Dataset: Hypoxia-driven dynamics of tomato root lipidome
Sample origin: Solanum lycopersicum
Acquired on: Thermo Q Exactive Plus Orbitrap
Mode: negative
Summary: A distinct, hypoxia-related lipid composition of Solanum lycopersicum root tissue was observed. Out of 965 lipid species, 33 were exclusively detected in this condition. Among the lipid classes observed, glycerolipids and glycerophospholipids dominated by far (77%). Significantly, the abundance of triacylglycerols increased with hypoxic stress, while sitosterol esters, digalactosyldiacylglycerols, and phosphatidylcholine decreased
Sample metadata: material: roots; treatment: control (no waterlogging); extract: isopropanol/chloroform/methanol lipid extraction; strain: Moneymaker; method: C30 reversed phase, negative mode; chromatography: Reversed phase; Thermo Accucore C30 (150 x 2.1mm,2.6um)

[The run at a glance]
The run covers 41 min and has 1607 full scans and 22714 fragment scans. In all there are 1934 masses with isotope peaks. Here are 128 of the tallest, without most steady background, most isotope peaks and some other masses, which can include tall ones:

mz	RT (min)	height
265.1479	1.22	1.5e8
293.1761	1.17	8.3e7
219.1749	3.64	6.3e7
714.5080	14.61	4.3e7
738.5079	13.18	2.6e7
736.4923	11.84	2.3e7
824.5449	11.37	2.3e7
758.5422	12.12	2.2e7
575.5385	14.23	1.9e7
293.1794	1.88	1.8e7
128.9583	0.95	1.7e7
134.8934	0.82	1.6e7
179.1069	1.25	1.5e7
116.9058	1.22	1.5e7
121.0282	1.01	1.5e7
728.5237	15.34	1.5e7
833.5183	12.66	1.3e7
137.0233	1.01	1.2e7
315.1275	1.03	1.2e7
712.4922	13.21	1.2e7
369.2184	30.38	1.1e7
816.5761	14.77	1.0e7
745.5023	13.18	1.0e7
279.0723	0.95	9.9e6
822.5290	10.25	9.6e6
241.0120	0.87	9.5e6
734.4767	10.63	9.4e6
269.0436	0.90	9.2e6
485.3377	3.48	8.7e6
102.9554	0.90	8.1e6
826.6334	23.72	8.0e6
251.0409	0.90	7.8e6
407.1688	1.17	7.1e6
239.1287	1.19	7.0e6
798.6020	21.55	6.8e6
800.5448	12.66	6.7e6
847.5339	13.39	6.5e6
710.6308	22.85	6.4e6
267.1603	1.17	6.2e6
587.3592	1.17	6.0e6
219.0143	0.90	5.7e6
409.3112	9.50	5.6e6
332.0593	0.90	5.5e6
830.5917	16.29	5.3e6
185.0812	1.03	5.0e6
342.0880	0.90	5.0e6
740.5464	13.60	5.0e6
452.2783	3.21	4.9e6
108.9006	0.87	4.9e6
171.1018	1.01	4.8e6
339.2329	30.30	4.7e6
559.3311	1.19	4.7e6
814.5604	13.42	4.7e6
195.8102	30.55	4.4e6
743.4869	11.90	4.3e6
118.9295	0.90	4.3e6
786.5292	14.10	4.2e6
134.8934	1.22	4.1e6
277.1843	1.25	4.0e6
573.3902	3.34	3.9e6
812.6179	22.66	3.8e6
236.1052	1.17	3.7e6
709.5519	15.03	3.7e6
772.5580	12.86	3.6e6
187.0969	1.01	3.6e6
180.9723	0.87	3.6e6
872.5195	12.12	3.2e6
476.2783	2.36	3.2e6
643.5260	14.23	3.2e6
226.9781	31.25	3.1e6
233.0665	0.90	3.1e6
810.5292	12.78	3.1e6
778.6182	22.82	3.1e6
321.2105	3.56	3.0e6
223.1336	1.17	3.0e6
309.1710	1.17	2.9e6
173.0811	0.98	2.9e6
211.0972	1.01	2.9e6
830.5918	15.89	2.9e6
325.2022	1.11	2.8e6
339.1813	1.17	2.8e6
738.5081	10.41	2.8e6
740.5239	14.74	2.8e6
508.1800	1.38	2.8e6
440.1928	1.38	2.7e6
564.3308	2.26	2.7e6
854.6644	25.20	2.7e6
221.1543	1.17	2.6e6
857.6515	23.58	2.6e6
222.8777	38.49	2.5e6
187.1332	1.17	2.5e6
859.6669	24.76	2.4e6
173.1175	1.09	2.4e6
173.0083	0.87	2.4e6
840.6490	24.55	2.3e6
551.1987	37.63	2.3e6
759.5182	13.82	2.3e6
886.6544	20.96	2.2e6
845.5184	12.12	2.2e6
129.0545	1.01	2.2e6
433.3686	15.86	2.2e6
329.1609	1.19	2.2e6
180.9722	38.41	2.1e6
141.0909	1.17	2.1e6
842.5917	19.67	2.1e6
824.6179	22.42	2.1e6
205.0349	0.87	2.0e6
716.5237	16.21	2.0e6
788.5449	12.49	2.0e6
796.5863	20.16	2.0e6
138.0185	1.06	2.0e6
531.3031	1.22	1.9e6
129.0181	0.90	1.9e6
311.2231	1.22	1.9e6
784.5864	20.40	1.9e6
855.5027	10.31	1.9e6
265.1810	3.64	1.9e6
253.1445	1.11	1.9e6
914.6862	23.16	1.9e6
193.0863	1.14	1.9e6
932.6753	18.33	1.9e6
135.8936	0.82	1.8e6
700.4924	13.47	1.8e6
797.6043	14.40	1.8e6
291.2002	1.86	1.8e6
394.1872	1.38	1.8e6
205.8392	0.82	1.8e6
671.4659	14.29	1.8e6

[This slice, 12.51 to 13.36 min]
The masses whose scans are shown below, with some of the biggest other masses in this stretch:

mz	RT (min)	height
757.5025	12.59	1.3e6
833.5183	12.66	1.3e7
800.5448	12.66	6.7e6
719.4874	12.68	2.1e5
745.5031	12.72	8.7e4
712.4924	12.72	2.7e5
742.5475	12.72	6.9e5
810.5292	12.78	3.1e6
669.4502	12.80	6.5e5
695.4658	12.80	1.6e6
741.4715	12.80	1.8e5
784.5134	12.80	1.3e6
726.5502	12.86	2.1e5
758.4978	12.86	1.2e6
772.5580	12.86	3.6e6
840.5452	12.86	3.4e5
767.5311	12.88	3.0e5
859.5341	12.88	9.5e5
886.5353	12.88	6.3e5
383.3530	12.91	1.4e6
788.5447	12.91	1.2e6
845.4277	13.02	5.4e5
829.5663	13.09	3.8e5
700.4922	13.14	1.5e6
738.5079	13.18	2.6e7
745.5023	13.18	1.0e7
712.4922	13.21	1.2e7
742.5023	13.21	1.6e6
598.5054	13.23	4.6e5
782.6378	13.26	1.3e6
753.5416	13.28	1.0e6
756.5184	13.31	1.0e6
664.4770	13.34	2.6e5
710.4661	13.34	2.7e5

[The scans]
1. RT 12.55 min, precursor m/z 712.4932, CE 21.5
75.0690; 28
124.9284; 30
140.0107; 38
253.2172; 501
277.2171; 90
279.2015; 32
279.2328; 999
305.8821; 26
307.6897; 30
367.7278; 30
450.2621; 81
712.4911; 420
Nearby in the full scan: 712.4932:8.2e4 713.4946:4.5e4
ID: The fragments point to phosphatidylethanolamine: PE 16:1_18:2, C39H72NO8P, [M-H]-.
Peak formulas, by exact mass:
253.2172: C16H29O2-
277.2171: C18H29O2-
279.2328: C18H31O2-
450.2621: C21H41NO7P-
712.4911: C39H71NO8P- (precursor)

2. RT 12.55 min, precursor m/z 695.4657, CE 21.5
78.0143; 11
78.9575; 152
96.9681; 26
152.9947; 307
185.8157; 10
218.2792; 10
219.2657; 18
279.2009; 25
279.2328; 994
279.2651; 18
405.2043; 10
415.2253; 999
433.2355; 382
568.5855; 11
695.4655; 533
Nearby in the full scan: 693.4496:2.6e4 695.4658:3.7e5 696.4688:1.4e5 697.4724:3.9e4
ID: The fragments point to phosphatidic acid: PA 18:2_18:2, C39H69O8P, [M-H]-.
Peak formulas, by exact mass:
279.2328: C18H31O2-
415.2253: C21H36O6P-
433.2355: C21H38O7P-
695.4655: C39H68O8P- (precursor)

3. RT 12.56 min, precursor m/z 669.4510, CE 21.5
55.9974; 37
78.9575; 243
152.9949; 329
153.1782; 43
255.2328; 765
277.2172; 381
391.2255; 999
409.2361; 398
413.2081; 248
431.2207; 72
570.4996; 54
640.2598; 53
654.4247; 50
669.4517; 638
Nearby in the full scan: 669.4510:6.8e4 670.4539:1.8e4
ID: Fragments are those of a phosphatidic acid. Mass fits PA 16:0_18:3, C37H67O8P, as [M-H]-.
Peak formulas, by exact mass:
152.9949: C3H6O5P-
255.2328: C16H31O2-
277.2172: C18H29O2-
391.2255: C19H36O6P-
409.2361: C19H38O7P-
431.2207: C21H36O7P-
669.4517: C37H66O8P- (precursor)

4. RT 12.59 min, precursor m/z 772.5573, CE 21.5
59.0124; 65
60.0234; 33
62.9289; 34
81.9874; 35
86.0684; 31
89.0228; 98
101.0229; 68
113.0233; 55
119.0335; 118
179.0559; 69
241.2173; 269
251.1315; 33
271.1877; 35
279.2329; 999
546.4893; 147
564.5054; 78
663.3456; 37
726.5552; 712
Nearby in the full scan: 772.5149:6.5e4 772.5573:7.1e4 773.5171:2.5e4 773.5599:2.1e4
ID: The ion is C42H78NO11-.
Peak formulas, by exact mass:
179.0559: C6H11O6-
241.2173: C15H29O2-
279.2329: C18H31O2-
546.4893: C35H64NO3-

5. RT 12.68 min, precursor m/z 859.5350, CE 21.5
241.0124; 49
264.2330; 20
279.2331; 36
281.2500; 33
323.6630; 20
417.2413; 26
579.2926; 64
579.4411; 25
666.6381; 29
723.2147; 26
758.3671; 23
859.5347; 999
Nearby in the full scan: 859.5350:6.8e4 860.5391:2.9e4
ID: Fragments are those of a phosphatidylinositol. Mass fits PI 18:1_18:2, C45H81O13P, as [M-H]-. Double-bond positions are not determined.
Peak formulas, by exact mass:
241.0124: C6H10O8P-
279.2331: C18H31O2-
417.2413: C21H38O6P-
579.2926: C27H48O11P-
859.5347: C45H80O13P- (precursor)

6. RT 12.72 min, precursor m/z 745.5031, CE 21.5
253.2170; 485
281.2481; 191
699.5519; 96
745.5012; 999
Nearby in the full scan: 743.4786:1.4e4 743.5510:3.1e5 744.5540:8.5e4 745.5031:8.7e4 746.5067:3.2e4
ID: Likely formula C40H75O10P ([M-H]-, ion C40H74O10P-). Class: Glycerophospholipids.
Peak formulas, by exact mass:
253.2170: C16H29O2-
281.2481: C18H33O2-
745.5012: C40H74O10P- (precursor)

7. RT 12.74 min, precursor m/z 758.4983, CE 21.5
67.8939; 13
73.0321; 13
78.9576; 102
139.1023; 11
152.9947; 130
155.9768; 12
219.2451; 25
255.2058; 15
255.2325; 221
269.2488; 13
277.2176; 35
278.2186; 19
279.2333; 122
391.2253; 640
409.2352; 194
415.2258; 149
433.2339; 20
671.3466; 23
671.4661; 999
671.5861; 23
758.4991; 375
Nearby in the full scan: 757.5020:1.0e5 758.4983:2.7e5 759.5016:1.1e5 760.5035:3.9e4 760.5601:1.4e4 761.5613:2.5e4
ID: PS 16:0_18:2, C40H74NO10P, [M-H]-; phosphatidylserine by its class-specific fragments. Chain lengths come from the fragments; sn-positions and double-bond positions are open.
Peak formulas, by exact mass:
255.2325: C16H31O2-
279.2333: C18H31O2-
391.2253: C19H36O6P-
409.2352: C19H38O7P-
415.2258: C21H36O6P-
671.4661: C37H68O8P- loss of C3H5NO2
758.4991: C40H73NO10P- (precursor)

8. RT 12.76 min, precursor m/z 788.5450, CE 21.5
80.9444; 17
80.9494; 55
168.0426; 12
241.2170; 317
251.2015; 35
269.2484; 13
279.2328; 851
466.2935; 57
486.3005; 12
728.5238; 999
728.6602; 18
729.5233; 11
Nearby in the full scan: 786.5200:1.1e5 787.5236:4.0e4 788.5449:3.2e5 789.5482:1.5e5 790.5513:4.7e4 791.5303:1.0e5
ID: Fragments are those of a phosphatidylcholine. Mass fits PC 15:0_18:2, C41H78NO8P, as [M+HCOO]-. Chain lengths come from the fragments; sn-positions and double-bond positions are open.
Peak formulas, by exact mass:
241.2170: C15H29O2-
279.2328: C18H31O2-
466.2935: C22H45NO7P-
728.5238: C40H75NO8P- loss of C2H4O2

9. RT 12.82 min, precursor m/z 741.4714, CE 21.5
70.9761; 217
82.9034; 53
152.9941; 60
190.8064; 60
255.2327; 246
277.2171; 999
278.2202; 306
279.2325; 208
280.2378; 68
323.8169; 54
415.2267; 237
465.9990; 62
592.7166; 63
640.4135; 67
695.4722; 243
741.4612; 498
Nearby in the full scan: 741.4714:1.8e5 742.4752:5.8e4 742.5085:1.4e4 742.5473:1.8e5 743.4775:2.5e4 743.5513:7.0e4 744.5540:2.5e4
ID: This mass peaks at the same time as that of scan 2, and together they fit one molecule, C39H69O8P, as [M-H]- there and [M+HCOO]- here. That would make the ion C40H70O10P-.
Peak formulas, by exact mass:
255.2327: C16H31O2-
277.2171: C18H29O2-
279.2325: C18H31O2-

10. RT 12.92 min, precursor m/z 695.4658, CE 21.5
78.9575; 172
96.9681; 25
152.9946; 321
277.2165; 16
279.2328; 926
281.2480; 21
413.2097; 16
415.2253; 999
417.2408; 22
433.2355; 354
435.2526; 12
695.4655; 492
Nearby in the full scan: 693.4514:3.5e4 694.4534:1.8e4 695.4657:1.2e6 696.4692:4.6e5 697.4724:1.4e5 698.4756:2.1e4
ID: Fragments are those of a phosphatidic acid. Mass fits PA 18:2_18:2, C39H69O8P, as [M-H]-.
Peak formulas, by exact mass:
279.2328: C18H31O2-
415.2253: C21H36O6P-
433.2355: C21H38O7P-
695.4655: C39H68O8P- (precursor)

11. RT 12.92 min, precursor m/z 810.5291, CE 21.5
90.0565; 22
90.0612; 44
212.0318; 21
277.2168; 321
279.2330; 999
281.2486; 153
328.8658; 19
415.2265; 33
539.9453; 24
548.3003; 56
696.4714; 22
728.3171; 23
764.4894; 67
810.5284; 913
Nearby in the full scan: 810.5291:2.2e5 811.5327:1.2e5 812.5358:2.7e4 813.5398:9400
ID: The ion is C44H77NO10P-.
Peak formulas, by exact mass:
277.2168: C18H29O2-
279.2330: C18H31O2-
281.2486: C18H33O2-
548.3003: C26H47NO9P-
810.5284: C44H77NO10P- (precursor)

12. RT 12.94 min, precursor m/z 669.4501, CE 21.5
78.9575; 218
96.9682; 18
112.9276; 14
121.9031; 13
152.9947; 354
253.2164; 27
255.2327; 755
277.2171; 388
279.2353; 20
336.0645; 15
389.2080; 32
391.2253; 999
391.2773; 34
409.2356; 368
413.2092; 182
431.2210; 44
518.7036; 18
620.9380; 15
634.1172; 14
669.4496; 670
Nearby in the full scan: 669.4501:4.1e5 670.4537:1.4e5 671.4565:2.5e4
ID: phosphatidic acid; PA 16:0_18:3; C37H67O8P; [M-H]-.
Peak formulas, by exact mass:
255.2327: C16H31O2-
277.2171: C18H29O2-
391.2253: C19H36O6P-
409.2356: C19H38O7P-
413.2092: C21H34O6P-
431.2210: C21H36O7P-
669.4496: C37H66O8P- (precursor)

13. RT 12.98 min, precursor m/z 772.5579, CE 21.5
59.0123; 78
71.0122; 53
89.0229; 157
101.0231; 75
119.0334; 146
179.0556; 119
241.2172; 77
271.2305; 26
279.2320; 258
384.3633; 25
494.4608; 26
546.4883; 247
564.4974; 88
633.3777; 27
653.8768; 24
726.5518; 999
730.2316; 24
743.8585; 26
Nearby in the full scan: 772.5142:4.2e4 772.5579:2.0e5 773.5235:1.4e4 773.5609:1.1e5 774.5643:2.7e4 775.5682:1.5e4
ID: The ion is C42H78NO11-.
Peak formulas, by exact mass:
179.0556: C6H11O6-
241.2172: C15H29O2-
279.2320: C18H31O2-
546.4883: C35H64NO3-
726.5518: C41H76NO9- loss of CH2O2

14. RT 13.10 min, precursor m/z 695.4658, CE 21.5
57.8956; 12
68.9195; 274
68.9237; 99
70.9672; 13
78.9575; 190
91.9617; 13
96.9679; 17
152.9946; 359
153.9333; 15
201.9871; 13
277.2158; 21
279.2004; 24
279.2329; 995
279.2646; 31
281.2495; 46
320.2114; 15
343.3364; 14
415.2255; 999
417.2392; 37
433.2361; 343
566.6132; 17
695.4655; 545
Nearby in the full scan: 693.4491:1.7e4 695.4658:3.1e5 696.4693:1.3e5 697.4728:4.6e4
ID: [M-H]- of PA 18:2_18:2, C39H69O8P (rule-based lipid annotation).
Peak formulas, by exact mass:
279.2329: C18H31O2-
415.2255: C21H36O6P-
433.2361: C21H38O7P-
695.4655: C39H68O8P- (precursor)

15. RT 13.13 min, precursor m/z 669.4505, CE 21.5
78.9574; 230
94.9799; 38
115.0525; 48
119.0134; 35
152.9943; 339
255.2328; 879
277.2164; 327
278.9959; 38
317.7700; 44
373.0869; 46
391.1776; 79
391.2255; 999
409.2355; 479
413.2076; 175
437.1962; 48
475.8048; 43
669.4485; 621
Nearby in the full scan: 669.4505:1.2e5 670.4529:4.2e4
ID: Fragments are those of a phosphatidic acid. Mass fits PA 16:0_18:3, C37H67O8P, as [M-H]-.
Peak formulas, by exact mass:
255.2328: C16H31O2-
277.2164: C18H29O2-
391.2255: C19H36O6P-
409.2355: C19H38O7P-
669.4485: C37H66O8P- (precursor)

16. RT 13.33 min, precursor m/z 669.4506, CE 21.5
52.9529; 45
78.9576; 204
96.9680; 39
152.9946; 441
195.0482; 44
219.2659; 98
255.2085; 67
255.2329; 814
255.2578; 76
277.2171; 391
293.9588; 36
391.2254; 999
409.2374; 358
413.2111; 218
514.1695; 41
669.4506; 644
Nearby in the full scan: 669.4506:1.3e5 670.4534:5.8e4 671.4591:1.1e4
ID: Fragments are those of a phosphatidic acid. Mass fits PA 16:0_18:3, C37H67O8P, as [M-H]-.
Peak formulas, by exact mass:
255.2329: C16H31O2-
277.2171: C18H29O2-
391.2254: C19H36O6P-
669.4506: C37H66O8P- (precursor)

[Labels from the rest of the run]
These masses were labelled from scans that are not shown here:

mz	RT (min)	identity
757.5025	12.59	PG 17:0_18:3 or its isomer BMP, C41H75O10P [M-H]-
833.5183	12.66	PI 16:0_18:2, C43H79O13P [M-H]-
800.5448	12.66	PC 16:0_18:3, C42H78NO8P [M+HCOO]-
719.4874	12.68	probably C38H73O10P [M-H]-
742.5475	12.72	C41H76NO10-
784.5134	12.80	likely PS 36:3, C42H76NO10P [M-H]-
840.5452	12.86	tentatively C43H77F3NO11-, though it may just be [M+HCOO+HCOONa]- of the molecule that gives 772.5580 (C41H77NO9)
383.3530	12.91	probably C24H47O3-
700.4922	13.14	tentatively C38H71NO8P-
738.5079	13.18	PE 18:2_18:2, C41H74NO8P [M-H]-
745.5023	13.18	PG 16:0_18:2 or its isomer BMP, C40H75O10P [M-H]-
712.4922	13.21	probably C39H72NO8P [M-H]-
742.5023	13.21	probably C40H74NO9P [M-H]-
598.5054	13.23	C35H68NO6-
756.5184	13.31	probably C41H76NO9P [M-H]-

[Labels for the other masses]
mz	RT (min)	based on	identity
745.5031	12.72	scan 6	probably C40H75O10P [M-H]-
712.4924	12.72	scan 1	PE 16:1_18:2, C39H72NO8P [M-H]-
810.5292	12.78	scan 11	C44H77NO10P-
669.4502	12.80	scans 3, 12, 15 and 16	PA 16:0_18:3, C37H67O8P [M-H]-
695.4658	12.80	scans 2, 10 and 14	PA 18:2_18:2, C39H69O8P [M-H]-
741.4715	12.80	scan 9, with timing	probably [M+HCOO]- of the molecule that gives 695.4658 (PA 18:2_18:2)
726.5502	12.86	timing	probably [M-H]- of the molecule that gives 772.5580 (C41H77NO9)
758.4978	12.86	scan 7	PS 16:0_18:2, C40H74NO10P [M-H]-
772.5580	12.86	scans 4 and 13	C42H78NO11-, which with 726.5502 fits [M+HCOO]- of C41H77NO9
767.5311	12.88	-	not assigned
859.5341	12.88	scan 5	PI 18:1_18:2, C45H81O13P [M-H]-
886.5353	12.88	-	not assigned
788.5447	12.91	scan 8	PC 15:0_18:2, C41H78NO8P [M+HCOO]-
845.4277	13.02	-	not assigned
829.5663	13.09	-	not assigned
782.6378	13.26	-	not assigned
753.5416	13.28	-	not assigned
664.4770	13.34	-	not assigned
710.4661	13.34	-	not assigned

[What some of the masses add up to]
- At 12.80 min, 2 masses probably come from one molecule, PA 18:2_18:2 (C39H69O8P): 695.4658 [M-H]- and 741.4715 [M+HCOO]-.
- At 12.86 min, 2 masses probably come from one molecule, C41H77NO9: 772.5580 [M+HCOO]- and 726.5502 [M-H]-.